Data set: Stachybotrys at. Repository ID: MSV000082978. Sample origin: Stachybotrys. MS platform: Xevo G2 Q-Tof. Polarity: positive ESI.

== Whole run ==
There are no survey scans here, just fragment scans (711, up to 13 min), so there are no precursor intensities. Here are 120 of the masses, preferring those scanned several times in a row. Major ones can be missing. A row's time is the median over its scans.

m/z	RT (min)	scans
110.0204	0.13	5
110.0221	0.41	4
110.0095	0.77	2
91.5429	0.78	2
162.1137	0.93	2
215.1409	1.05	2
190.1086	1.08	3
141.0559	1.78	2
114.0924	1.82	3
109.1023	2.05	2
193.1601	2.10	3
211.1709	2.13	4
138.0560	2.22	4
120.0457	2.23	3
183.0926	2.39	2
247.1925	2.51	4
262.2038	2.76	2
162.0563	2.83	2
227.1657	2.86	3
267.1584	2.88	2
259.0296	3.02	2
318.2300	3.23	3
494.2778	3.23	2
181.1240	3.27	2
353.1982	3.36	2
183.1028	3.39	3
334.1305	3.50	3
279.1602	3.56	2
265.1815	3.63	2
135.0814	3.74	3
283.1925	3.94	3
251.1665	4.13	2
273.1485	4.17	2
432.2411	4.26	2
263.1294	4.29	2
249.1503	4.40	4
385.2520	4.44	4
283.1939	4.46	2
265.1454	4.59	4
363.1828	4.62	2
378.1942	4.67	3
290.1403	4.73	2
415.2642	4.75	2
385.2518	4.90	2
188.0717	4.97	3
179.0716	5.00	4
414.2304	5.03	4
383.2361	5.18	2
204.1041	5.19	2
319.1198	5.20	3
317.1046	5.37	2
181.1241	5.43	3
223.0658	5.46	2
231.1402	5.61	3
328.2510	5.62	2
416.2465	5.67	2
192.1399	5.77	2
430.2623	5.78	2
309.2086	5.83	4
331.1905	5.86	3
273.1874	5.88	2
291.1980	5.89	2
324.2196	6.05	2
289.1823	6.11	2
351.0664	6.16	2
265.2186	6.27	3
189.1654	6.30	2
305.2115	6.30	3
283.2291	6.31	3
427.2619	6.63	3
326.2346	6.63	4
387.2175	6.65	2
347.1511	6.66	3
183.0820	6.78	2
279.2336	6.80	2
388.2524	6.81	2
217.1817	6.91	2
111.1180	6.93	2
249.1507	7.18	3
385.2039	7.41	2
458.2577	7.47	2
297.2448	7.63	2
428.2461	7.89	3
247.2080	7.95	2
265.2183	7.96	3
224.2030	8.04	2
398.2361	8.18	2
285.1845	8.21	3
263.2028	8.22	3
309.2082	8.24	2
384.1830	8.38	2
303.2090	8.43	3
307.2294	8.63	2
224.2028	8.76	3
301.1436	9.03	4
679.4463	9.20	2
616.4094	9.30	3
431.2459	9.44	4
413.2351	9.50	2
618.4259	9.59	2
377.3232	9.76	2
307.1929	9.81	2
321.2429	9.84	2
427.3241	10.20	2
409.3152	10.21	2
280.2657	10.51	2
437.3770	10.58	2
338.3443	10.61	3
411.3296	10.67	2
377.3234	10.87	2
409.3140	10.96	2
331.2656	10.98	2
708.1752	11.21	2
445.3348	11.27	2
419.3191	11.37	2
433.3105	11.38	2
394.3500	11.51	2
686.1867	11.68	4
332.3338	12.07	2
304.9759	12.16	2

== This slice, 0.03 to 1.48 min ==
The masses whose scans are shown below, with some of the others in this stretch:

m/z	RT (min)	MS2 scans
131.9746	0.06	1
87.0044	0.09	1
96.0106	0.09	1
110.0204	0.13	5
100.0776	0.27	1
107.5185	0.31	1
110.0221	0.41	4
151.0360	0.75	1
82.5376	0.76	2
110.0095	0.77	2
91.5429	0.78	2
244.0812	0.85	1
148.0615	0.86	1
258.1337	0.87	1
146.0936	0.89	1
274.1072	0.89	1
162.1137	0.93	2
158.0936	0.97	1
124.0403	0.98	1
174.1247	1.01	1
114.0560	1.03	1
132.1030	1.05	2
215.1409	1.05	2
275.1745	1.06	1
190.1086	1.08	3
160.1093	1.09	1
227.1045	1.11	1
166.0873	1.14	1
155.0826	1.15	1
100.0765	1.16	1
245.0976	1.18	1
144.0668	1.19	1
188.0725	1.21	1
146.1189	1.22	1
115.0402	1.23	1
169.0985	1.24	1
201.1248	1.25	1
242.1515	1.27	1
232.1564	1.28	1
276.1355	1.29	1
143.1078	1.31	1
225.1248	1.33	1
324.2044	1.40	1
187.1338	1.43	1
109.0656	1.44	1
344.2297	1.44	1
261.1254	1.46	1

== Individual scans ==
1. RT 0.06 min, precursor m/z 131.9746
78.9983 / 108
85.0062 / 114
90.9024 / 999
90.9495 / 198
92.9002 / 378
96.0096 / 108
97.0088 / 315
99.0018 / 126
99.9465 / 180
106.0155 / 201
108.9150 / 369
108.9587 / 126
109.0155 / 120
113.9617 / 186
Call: Precursor loses H2O to 113.9617, CH4O to 99.9465.

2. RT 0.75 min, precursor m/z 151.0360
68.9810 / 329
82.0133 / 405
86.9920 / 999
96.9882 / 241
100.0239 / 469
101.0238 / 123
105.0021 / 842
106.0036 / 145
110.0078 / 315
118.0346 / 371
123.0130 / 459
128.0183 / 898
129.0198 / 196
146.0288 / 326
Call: Fragments with one fitting formula: 101.0238 C4H5O3+.

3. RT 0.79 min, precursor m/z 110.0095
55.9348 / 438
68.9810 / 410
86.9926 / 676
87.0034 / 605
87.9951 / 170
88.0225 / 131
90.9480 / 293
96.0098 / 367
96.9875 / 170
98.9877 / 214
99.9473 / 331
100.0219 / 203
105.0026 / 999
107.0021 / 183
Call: Reads as magnesium adduct ion (MgC3H4NO2+).

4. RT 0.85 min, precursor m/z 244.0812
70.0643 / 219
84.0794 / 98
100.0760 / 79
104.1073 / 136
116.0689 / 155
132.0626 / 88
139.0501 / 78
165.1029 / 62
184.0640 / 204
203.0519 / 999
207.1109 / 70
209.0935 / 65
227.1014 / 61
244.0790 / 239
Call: Tentative composition C8H15NNaO6+.
Peaks: m/z 244.0790 C8H15NNaO6+ (precursor); m/z 203.0519 C6H12NaO6+; m/z 104.1073 C5H14NO+; m/z 100.0760 C5H10NO+; m/z 70.0643 C4H8N+

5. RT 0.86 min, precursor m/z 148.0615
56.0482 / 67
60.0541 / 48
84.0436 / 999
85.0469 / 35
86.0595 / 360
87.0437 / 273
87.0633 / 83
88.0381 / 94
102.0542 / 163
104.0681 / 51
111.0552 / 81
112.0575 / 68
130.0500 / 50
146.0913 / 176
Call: [M+H]+ of C5H9NO4; best candidate, uncertain: glutamic acid, NC(CCC(=O)O)C(=O)O.
Candidates for C5H9NO4 [M+H]+, with the chance of each: glutamic acid, NC(CCC(=O)O)C(=O)O (0.57); 4-Hydroxyglutamate semialdehyde, NC(CC(O)C=O)C(=O)O (0.06); 4-amino-4-(dioxiran-3-yl)butanoic acid, NC(CCC(=O)O)C1OO1 (0.03); not listed (0.34)
Peaks: m/z 130.0500 C5H8NO3+; m/z 102.0542 C4H8NO2+; m/z 88.0381 C3H6NO2+; m/z 87.0437 C4H7O2+; m/z 86.0595 C4H8NO+; m/z 84.0436 C4H6NO+

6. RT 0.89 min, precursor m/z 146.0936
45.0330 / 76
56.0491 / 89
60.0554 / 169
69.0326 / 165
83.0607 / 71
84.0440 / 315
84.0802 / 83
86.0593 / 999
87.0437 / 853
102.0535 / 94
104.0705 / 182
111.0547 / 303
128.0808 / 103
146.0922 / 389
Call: C5H11N3O2, [M+H]+: 4-guanidinobutanoic acid or an isomer (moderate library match). N=C(N)NCCCC(=O)O. Belongs to Organic acids and derivatives / Carboxylic acids and derivatives.
Peaks: m/z 146.0922 C5H12N3O2+ (precursor); m/z 128.0808 C5H10N3O+; m/z 111.0547 C5H7N2O+; m/z 104.0705 C4H10NO2+; m/z 87.0437 C4H7O2+; m/z 86.0593 C4H8NO+; m/z 83.0607 C4H7N2+; m/z 69.0326 C4H5O+; m/z 56.0491 C3H6N+

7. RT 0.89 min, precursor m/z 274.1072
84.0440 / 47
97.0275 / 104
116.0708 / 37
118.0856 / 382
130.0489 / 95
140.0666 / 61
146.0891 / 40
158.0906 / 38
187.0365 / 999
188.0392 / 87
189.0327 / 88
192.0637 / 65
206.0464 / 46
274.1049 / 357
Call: Tentative composition C13H17NNaO4+.
Peaks: m/z 274.1049 C13H17NNaO4+ (precursor); m/z 192.0637 C8H11NNaO3+; m/z 187.0365 C9H8NaO3+; m/z 130.0489 C5H8NO3+; m/z 118.0856 C5H12NO2+; m/z 97.0275 C5H5O2+; m/z 84.0440 C4H6NO+

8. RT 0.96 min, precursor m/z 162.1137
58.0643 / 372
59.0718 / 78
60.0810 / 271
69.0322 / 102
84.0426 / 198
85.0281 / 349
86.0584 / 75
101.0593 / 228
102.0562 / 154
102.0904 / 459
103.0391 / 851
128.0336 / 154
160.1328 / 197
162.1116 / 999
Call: Composition C7H16NO3+; not identified further.
Peaks: m/z 103.0391 C4H7O3+; m/z 102.0904 C5H12NO+; m/z 101.0593 C5H9O2+; m/z 85.0281 C4H5O2+; m/z 60.0810 C3H10N+; m/z 58.0643 C3H8N+

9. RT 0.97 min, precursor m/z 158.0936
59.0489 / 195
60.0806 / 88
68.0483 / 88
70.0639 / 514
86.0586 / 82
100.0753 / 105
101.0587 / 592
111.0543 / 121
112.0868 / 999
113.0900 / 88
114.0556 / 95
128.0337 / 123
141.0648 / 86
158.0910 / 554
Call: C6H12N3O2+; most likely C6H11N3O2 as [M+H]+. No structure assigned. Likely class: Carboxylic acids and derivatives.
Candidates for C6H11N3O2 [M+H]+, with the chance of each: 2-amino-5-(iminomethylideneamino)pentanoic acid, N=C=NCCCC(N)C(=O)O (0.17); NC1=NCCCC(C(=O)O)N1 (0.04); not listed (0.79)
Peaks: m/z 158.0910 C6H12N3O2+ (precursor); m/z 141.0648 C6H9N2O2+; m/z 114.0556 C5H8NO2+; m/z 112.0868 C5H10N3+; m/z 111.0543 C5H7N2O+; m/z 101.0587 C5H9O2+; m/z 100.0753 C5H10NO+; m/z 70.0639 C4H8N+; m/z 68.0483 C4H6N+; m/z 60.0806 C3H10N+; m/z 59.0489 C3H7O+

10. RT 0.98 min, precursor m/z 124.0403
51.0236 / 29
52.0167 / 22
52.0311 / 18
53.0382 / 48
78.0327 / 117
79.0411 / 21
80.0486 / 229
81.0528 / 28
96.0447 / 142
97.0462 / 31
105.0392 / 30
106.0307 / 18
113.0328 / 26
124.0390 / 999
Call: Likely nicotinic acid, O=C(O)c1cccnc1 (C6H5NO2, [M+H]+). Likely class: Pyridines and derivatives.
Candidates for C6H5NO2 [M+H]+, with the chance of each: nicotinic acid, O=C(O)c1cccnc1 (0.83); not listed (0.17)
Peaks: m/z 124.0390 C6H6NO2+ (precursor); m/z 96.0447 C5H6NO+; m/z 80.0486 C5H6N+; m/z 78.0327 C5H4N+; m/z 53.0382 C4H5+; m/z 51.0236 C4H3+

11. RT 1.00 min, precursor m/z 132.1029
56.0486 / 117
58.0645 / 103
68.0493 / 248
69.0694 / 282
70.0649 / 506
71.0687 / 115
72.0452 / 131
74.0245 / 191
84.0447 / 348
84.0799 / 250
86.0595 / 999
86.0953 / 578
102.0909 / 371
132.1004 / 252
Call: C6H14NO2+; most likely C6H13NO2 as [M+H]+. No structure assigned.
Candidates for C6H13NO2 [M+H]+, with the chance of each: Leucine, CC(C)CC(N)C(=O)O (0.27); Isoleucine, CCC(C)C(N)C(=O)O (0.13); not listed (0.60)
Peaks: m/z 132.1004 C6H14NO2+ (precursor); m/z 102.0909 C5H12NO+; m/z 86.0953 C5H12N+; m/z 86.0595 C4H8NO+; m/z 84.0799 C5H10N+; m/z 84.0447 C4H6NO+; m/z 74.0245 C2H4NO2+; m/z 72.0452 C3H6NO+; m/z 70.0649 C4H8N+; m/z 69.0694 C5H9+; m/z 68.0493 C4H6N+; m/z 58.0645 C3H8N+; m/z 56.0486 C3H6N+

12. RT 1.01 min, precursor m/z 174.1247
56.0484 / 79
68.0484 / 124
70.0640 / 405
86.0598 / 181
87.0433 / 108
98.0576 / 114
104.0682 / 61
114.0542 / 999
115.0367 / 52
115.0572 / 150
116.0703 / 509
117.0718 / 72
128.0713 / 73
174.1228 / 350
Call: C7H16N3O2+; most likely C7H15N3O2 as [M+H]+. No structure assigned.
Candidates for C7H15N3O2 [M+H]+, with the chance of each: NIO, CC(=N)NCCCC(N)C(=O)O (0.10); not listed (0.90)
Peaks: m/z 174.1228 C7H16N3O2+ (precursor); m/z 128.0713 C6H10NO2+; m/z 116.0703 C5H10NO2+; m/z 114.0542 C5H8NO2+; m/z 87.0433 C4H7O2+; m/z 86.0598 C4H8NO+; m/z 70.0640 C4H8N+; m/z 68.0484 C4H6N+; m/z 56.0484 C3H6N+

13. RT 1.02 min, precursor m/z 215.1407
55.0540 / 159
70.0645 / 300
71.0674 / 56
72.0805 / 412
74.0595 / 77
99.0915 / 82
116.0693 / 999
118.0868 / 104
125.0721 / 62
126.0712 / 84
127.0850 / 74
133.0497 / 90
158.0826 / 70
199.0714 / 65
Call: C10H19N2O3+; most likely C10H18N2O3 as [M+H]+. No structure assigned. Likely class: Carboxylic acids and derivatives.
Peaks: m/z 118.0868 C5H12NO2+; m/z 116.0693 C5H10NO2+; m/z 99.0915 C5H11N2+; m/z 74.0595 C3H8NO+; m/z 72.0805 C4H10N+; m/z 70.0645 C4H8N+; m/z 55.0540 C4H7+

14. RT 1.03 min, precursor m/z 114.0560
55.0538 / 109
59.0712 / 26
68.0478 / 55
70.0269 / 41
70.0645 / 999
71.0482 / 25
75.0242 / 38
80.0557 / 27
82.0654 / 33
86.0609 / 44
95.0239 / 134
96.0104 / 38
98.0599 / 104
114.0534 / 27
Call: C5H8NO2+; most likely C5H7NO2 as [M+H]+. No structure assigned.
Peaks: m/z 114.0534 C5H8NO2+ (precursor); m/z 86.0609 C4H8NO+; m/z 70.0645 C4H8N+; m/z 55.0538 C4H7+

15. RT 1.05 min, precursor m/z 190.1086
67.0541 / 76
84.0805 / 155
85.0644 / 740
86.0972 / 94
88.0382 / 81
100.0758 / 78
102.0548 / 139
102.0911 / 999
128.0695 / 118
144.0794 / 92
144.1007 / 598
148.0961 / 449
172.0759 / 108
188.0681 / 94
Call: Composition C8H16NO4+; not identified further. Likely class: Carboxylic acids and derivatives.
Peaks: m/z 148.0961 C6H14NO3+; m/z 144.1007 C7H14NO2+; m/z 128.0695 C6H10NO2+; m/z 102.0911 C5H12NO+; m/z 102.0548 C4H8NO2+; m/z 100.0758 C5H10NO+; m/z 88.0382 C3H6NO2+; m/z 86.0972 C5H12N+; m/z 85.0644 C5H9O+; m/z 84.0805 C5H10N+; m/z 67.0541 C5H7+

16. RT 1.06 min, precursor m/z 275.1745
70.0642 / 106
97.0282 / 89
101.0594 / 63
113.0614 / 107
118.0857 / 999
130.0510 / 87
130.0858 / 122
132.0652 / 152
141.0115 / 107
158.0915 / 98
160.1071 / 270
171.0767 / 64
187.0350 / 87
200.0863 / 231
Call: Fragments with one fitting formula: 118.0857 C5H12NO2+, 70.0642 C4H8N+.

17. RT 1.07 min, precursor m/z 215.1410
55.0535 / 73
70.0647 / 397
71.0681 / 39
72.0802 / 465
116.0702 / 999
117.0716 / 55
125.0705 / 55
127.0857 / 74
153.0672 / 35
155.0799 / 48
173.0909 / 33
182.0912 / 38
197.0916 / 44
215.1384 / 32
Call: [M+H]+ of C10H18N2O3. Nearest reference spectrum Valylproline, CC(C)C(N)C(=O)N1CCCC1C(=O)O; the fit is partial, so an isomer is as likely. (Organic acids and derivatives / Carboxylic acids and derivatives).
Peaks: m/z 215.1384 C10H19N2O3+ (precursor); m/z 127.0857 C6H11N2O+; m/z 125.0705 C6H9N2O+; m/z 116.0702 C5H10NO2+; m/z 72.0802 C4H10N+; m/z 70.0647 C4H8N+; m/z 55.0535 C4H7+

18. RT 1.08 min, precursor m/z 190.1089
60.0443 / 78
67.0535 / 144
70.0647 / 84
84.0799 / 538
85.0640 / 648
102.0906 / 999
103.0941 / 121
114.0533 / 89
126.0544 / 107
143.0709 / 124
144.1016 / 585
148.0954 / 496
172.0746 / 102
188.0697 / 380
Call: Composition C8H16NO4+; not identified further. Likely class: Carboxylic acids and derivatives.
Peaks: m/z 148.0954 C6H14NO3+; m/z 144.1016 C7H14NO2+; m/z 143.0709 C7H11O3+; m/z 126.0544 C6H8NO2+; m/z 102.0906 C5H12NO+; m/z 85.0640 C5H9O+; m/z 84.0799 C5H10N+; m/z 70.0647 C4H8N+; m/z 67.0535 C5H7+; m/z 60.0443 C2H6NO+

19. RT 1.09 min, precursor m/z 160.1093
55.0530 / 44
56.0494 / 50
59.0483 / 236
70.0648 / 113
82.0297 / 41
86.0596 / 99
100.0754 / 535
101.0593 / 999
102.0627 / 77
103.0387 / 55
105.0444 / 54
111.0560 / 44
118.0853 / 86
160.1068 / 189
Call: Composition C6H14N3O2+; not identified further.
Peaks: m/z 160.1068 C6H14N3O2+ (precursor); m/z 118.0853 C5H12NO2+; m/z 111.0560 C5H7N2O+; m/z 101.0593 C5H9O2+; m/z 100.0754 C5H10NO+; m/z 86.0596 C4H8NO+; m/z 82.0297 C4H4NO+; m/z 70.0648 C4H8N+; m/z 59.0483 C3H7O+; m/z 56.0494 C3H6N+; m/z 55.0530 C4H7+

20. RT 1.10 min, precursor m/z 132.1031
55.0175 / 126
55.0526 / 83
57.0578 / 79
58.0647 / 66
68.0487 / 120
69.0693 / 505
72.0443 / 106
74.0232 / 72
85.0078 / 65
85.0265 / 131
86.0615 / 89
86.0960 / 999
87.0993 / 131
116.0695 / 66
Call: C6H14NO2+; most likely C6H13NO2 as [M+H]+. No structure assigned.
Candidates for C6H13NO2 [M+H]+, with the chance of each: Isoleucine, CCC(C)C(N)C(=O)O (0.44); Leucine, CC(C)CC(N)C(=O)O (0.06); not listed (0.50)
Peaks: m/z 116.0695 C5H10NO2+; m/z 86.0960 C5H12N+; m/z 74.0232 C2H4NO2+; m/z 72.0443 C3H6NO+; m/z 69.0693 C5H9+; m/z 68.0487 C4H6N+; m/z 58.0647 C3H8N+; m/z 55.0175 C3H3O+

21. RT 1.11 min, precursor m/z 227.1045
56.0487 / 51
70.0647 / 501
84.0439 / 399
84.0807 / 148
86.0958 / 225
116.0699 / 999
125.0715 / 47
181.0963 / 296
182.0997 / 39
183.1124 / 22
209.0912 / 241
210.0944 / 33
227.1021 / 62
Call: Elutes with scan 14, and the two masses fit one molecule, C5H7NO2, as [M+H]+ there and [2M+H]+ here. From this scan alone: PyroGlu-Pro, C10H14N2O4, [M+H]+, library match (level 2). SMILES O=C1CCC(C(=O)N2CCCC2C(=O)O)N1. (Organic acids and derivatives / Carboxylic acids and derivatives).
Peaks: m/z 227.1021 C10H15N2O4+ (precursor); m/z 209.0912 C10H13N2O3+; m/z 183.1124 C9H15N2O2+; m/z 181.0963 C9H13N2O2+; m/z 116.0699 C5H10NO2+; m/z 86.0958 C5H12N+; m/z 84.0807 C5H10N+; m/z 84.0439 C4H6NO+ (*C1CCC(=O)N1); m/z 70.0647 C4H8N+ pyrrolinium (proline/pyrrolidine immonium); m/z 56.0487 C3H6N+

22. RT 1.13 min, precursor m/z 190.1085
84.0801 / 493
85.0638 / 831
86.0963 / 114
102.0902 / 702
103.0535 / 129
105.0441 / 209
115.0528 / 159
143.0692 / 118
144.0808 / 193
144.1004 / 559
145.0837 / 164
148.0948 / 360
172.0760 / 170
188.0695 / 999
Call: Composition C8H16NO4+; not identified further. This scan alone may not settle the call.

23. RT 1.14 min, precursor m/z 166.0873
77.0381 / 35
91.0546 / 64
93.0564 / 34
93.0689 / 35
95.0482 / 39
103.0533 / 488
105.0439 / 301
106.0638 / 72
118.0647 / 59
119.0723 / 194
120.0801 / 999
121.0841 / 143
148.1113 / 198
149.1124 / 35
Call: Likely Phenylalanine, NC(Cc1ccccc1)C(=O)O (C9H11NO2, [M+H]+). Likely class: Carboxylic acids and derivatives.
Candidates for C9H11NO2 [M+H]+, with the chance of each: Phenylalanine, NC(Cc1ccccc1)C(=O)O (0.90); not listed (0.10)
Peaks: m/z 120.0801 C8H10N+ phenylalanine immonium; m/z 119.0723 C8H9N+•; m/z 118.0647 C8H8N+; m/z 106.0638 C7H8N+; m/z 103.0533 C8H7+; m/z 91.0546 C7H7+ benzyl/tropylium

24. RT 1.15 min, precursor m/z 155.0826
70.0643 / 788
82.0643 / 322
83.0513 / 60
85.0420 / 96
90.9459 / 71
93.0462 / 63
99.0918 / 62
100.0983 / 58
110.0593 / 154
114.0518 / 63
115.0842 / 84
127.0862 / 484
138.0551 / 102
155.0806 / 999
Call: C7H11N2O2+; most likely C7H10N2O2 as [M+H]+. No structure assigned. Likely class: Carboxylic acids and derivatives.
Candidates for C7H10N2O2 [M+H]+, with the chance of each: Cyclo-prolylglycine, O=C1NCC(=O)N2CCCC12 (0.34); 3-prop-2-enylpiperazine-2,5-dione, C=CCC1NC(=O)CNC1=O (0.05); 6,7,8,8a-tetrahydro-4H-pyrrolo[1,2-a]pyrazine-1,3-dione, O=C1CN2CCCC2C(=O)N1 (0.03); not listed (0.58)
Peaks: m/z 155.0806 C7H11N2O2+ (precursor); m/z 138.0551 C7H8NO2+; m/z 127.0862 C6H11N2O+; m/z 110.0593 C6H8NO+; m/z 99.0918 C5H11N2+; m/z 82.0643 C5H8N+; m/z 70.0643 C4H8N+

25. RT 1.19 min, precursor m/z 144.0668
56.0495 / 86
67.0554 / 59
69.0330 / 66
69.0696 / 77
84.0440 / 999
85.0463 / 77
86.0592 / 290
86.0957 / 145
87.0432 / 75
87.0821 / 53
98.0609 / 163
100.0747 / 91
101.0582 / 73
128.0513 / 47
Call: C6H10NO3+; most likely C6H9NO3 as [M+H]+. No structure assigned.
Peaks: m/z 100.0747 C5H10NO+; m/z 98.0609 C5H8NO+; m/z 87.0432 C4H7O2+; m/z 86.0592 C4H8NO+; m/z 84.0440 C4H6NO+; m/z 69.0696 C5H9+; m/z 69.0330 C4H5O+; m/z 56.0495 C3H6N+

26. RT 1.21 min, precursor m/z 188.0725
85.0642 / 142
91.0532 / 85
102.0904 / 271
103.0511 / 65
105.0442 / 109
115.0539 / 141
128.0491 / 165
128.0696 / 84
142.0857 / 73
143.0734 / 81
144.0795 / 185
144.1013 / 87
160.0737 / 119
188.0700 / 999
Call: Composition C11H10NO2+; not identified further.

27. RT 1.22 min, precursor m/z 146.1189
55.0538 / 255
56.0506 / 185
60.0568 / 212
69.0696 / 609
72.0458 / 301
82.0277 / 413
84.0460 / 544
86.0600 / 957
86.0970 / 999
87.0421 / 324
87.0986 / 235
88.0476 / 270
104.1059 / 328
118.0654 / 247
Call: Composition C7H16NO2+; not identified further.

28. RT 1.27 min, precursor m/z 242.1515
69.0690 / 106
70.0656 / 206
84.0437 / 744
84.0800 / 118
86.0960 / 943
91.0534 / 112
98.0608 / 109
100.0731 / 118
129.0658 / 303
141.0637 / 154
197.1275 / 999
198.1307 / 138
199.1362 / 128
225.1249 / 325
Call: Composition C11H20N3O3+; not identified further. Likely class: Carboxylic acids and derivatives.
Candidates for C11H19N3O3 [M+H]+, with the chance of each: CC(C)CC1NC(=O)C(CCC(N)=O)NC1=O (0.50); CC(C)CC(NC(=O)C1CCC(=O)N1)C(N)=O (0.14); not listed (0.36)
Peaks: m/z 197.1275 C10H17N2O2+; m/z 129.0658 C5H9N2O2+; m/z 98.0608 C5H8NO+; m/z 91.0534 C7H7+; m/z 86.0960 C5H12N+; m/z 84.0800 C5H10N+; m/z 84.0437 C4H6NO+; m/z 70.0656 C4H8N+; m/z 69.0690 C5H9+

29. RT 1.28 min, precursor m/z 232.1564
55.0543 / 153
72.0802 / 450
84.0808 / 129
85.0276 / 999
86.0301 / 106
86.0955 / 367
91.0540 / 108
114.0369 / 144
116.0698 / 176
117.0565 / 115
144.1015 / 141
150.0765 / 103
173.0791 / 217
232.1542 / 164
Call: Fragments are those of a acylcarnitine. Mass fits CAR 4:0, C11H21NO4, as [M+H]+.
Peaks: m/z 232.1542 C11H22NO4+ (precursor); m/z 150.0765 C5H12NO4+; m/z 144.1015 C7H14NO2+; m/z 117.0565 C8H7N+•; m/z 116.0698 C5H10NO2+; m/z 91.0540 C7H7+; m/z 86.0955 C5H12N+; m/z 85.0276 C4H5O2+; m/z 84.0808 C5H10N+; m/z 72.0802 C4H10N+; m/z 55.0543 C4H7+

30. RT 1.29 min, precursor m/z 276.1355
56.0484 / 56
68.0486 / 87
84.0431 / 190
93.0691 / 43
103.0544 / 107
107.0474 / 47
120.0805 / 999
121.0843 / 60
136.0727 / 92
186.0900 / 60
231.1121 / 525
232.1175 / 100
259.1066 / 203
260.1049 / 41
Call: Tentatively Cyclo(S-Phe-S-Gln), NC(=O)CCC1NC(=O)C(Cc2ccccc2)NC1=O or a related isomer (C14H17N3O3, [M+H]+). Likely class: Carboxylic acids and derivatives.
Peaks: m/z 259.1066 C14H15N2O3+; m/z 231.1121 C13H15N2O2+; m/z 186.0900 C12H12NO+; m/z 120.0805 C8H10N+; m/z 103.0544 C8H7+; m/z 93.0691 C7H9+; m/z 84.0431 C4H6NO+; m/z 68.0486 C4H6N+; m/z 56.0484 C3H6N+

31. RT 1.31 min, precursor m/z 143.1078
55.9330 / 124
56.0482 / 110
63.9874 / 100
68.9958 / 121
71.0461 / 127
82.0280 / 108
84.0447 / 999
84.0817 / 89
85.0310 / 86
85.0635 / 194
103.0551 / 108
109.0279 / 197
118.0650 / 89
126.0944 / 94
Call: Tentative composition C8H15O2+. Much of the strong signal is not assigned to this ion.

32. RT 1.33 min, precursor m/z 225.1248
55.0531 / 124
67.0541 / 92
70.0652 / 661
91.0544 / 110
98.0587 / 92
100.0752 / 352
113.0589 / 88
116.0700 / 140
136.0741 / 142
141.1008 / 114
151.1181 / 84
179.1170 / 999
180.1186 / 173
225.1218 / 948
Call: C11H17N2O3+; most likely C11H16N2O3 as [M+H]+. No structure assigned.
Peaks: m/z 225.1218 C11H17N2O3+ (precursor); m/z 179.1170 C10H15N2O+; m/z 141.1008 C7H13N2O+; m/z 116.0700 C5H10NO2+; m/z 113.0589 C6H9O2+; m/z 100.0752 C5H10NO+; m/z 98.0587 C5H8NO+; m/z 91.0544 C7H7+; m/z 70.0652 C4H8N+; m/z 67.0541 C5H7+; m/z 55.0531 C4H7+

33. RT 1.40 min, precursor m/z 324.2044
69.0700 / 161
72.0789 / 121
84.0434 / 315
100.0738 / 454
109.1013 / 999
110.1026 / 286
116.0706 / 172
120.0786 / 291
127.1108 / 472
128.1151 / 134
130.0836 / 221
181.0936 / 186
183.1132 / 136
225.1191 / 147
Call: Fragments with one fitting formula: 116.0706 C5H10NO2+, 109.1013 C8H13+, 69.0700 C5H9+.

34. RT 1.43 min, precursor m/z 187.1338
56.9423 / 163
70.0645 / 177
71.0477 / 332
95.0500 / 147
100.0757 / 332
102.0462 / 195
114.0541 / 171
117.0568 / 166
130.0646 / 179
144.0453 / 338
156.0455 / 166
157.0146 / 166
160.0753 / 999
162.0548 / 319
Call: Fragments with one fitting formula: 130.0646 C9H8N+. Often a marker: 130.0646 (indole methylene); isomers are possible.

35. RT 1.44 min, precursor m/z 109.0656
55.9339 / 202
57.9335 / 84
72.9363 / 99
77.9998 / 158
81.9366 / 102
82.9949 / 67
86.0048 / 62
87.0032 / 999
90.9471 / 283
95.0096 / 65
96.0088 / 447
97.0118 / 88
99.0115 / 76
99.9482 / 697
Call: Tentative composition C7H9O+. Much of the strong signal is not assigned to this ion.

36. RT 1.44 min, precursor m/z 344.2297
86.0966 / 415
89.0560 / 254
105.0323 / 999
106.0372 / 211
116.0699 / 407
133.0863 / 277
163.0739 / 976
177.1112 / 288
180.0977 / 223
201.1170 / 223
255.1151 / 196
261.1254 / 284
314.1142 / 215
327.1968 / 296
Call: Tentative composition C14H34NO8+. The call may need more than this one scan.

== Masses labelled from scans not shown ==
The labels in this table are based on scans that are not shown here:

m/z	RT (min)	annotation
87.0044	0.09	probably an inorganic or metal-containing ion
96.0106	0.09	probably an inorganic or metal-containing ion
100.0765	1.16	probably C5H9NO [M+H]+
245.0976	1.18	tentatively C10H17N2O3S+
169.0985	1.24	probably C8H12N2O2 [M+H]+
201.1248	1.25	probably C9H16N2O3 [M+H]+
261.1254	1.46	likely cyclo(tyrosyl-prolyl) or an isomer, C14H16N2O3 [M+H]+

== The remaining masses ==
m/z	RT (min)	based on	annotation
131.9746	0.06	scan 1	unknown
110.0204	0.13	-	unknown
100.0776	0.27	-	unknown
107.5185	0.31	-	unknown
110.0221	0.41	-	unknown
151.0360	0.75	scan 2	unknown
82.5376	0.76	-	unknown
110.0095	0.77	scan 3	probably a magnesium adduct ion
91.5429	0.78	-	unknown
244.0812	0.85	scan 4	tentatively C8H15NNaO6+
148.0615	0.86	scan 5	tentatively glutamic acid, C5H9NO4 [M+H]+
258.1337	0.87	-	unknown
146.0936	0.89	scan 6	tentatively 4-guanidinobutanoic acid or an isomer, C5H11N3O2 [M+H]+
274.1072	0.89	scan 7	tentatively C13H17NNaO4+
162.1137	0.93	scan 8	C7H16NO3+
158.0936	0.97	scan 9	probably C6H11N3O2 [M+H]+
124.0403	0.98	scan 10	likely nicotinic acid, C6H5NO2 [M+H]+
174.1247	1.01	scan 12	probably C7H15N3O2 [M+H]+
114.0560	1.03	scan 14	probably C5H7NO2 [M+H]+
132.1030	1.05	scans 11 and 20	probably C6H13NO2 [M+H]+
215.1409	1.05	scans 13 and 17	tentatively Valylproline or an isomer, C10H18N2O3 [M+H]+
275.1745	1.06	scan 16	unknown
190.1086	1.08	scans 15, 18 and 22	C8H16NO4+
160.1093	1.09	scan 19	C6H14N3O2+
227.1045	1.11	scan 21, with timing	putatively PyroGlu-Pro, C10H14N2O4 [M+H]+, though it may just be [2M+H]+ of the molecule that gives 114.0560 (C5H7NO2)
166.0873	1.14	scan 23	likely Phenylalanine, C9H11NO2 [M+H]+
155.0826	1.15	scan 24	probably C7H10N2O2 [M+H]+
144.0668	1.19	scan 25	probably C6H9NO3 [M+H]+
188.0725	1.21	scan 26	probably C11H10NO2+
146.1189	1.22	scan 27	probably C7H16NO2+
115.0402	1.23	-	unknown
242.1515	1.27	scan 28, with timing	probably [M+NH4]+ of the molecule that gives 225.1248 (C11H16N2O3)
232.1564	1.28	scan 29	CAR 4:0, C11H21NO4 [M+H]+
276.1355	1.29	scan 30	tentatively Cyclo(S-Phe-S-Gln) or an isomer, C14H17N3O3 [M+H]+
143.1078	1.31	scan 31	tentatively C8H15O2+ (the spectrum may be mixed)
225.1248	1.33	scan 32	probably C11H16N2O3 [M+H]+
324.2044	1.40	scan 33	unknown
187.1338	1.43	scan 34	unknown
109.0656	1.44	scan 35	tentatively C7H9O+ (the spectrum may be mixed)
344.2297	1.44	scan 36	tentatively C14H34NO8+

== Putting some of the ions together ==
- At 1.33 min, 2 masses probably come from one molecule, C11H16N2O3: 225.1248 [M+H]+ and 242.1515 [M+NH4]+.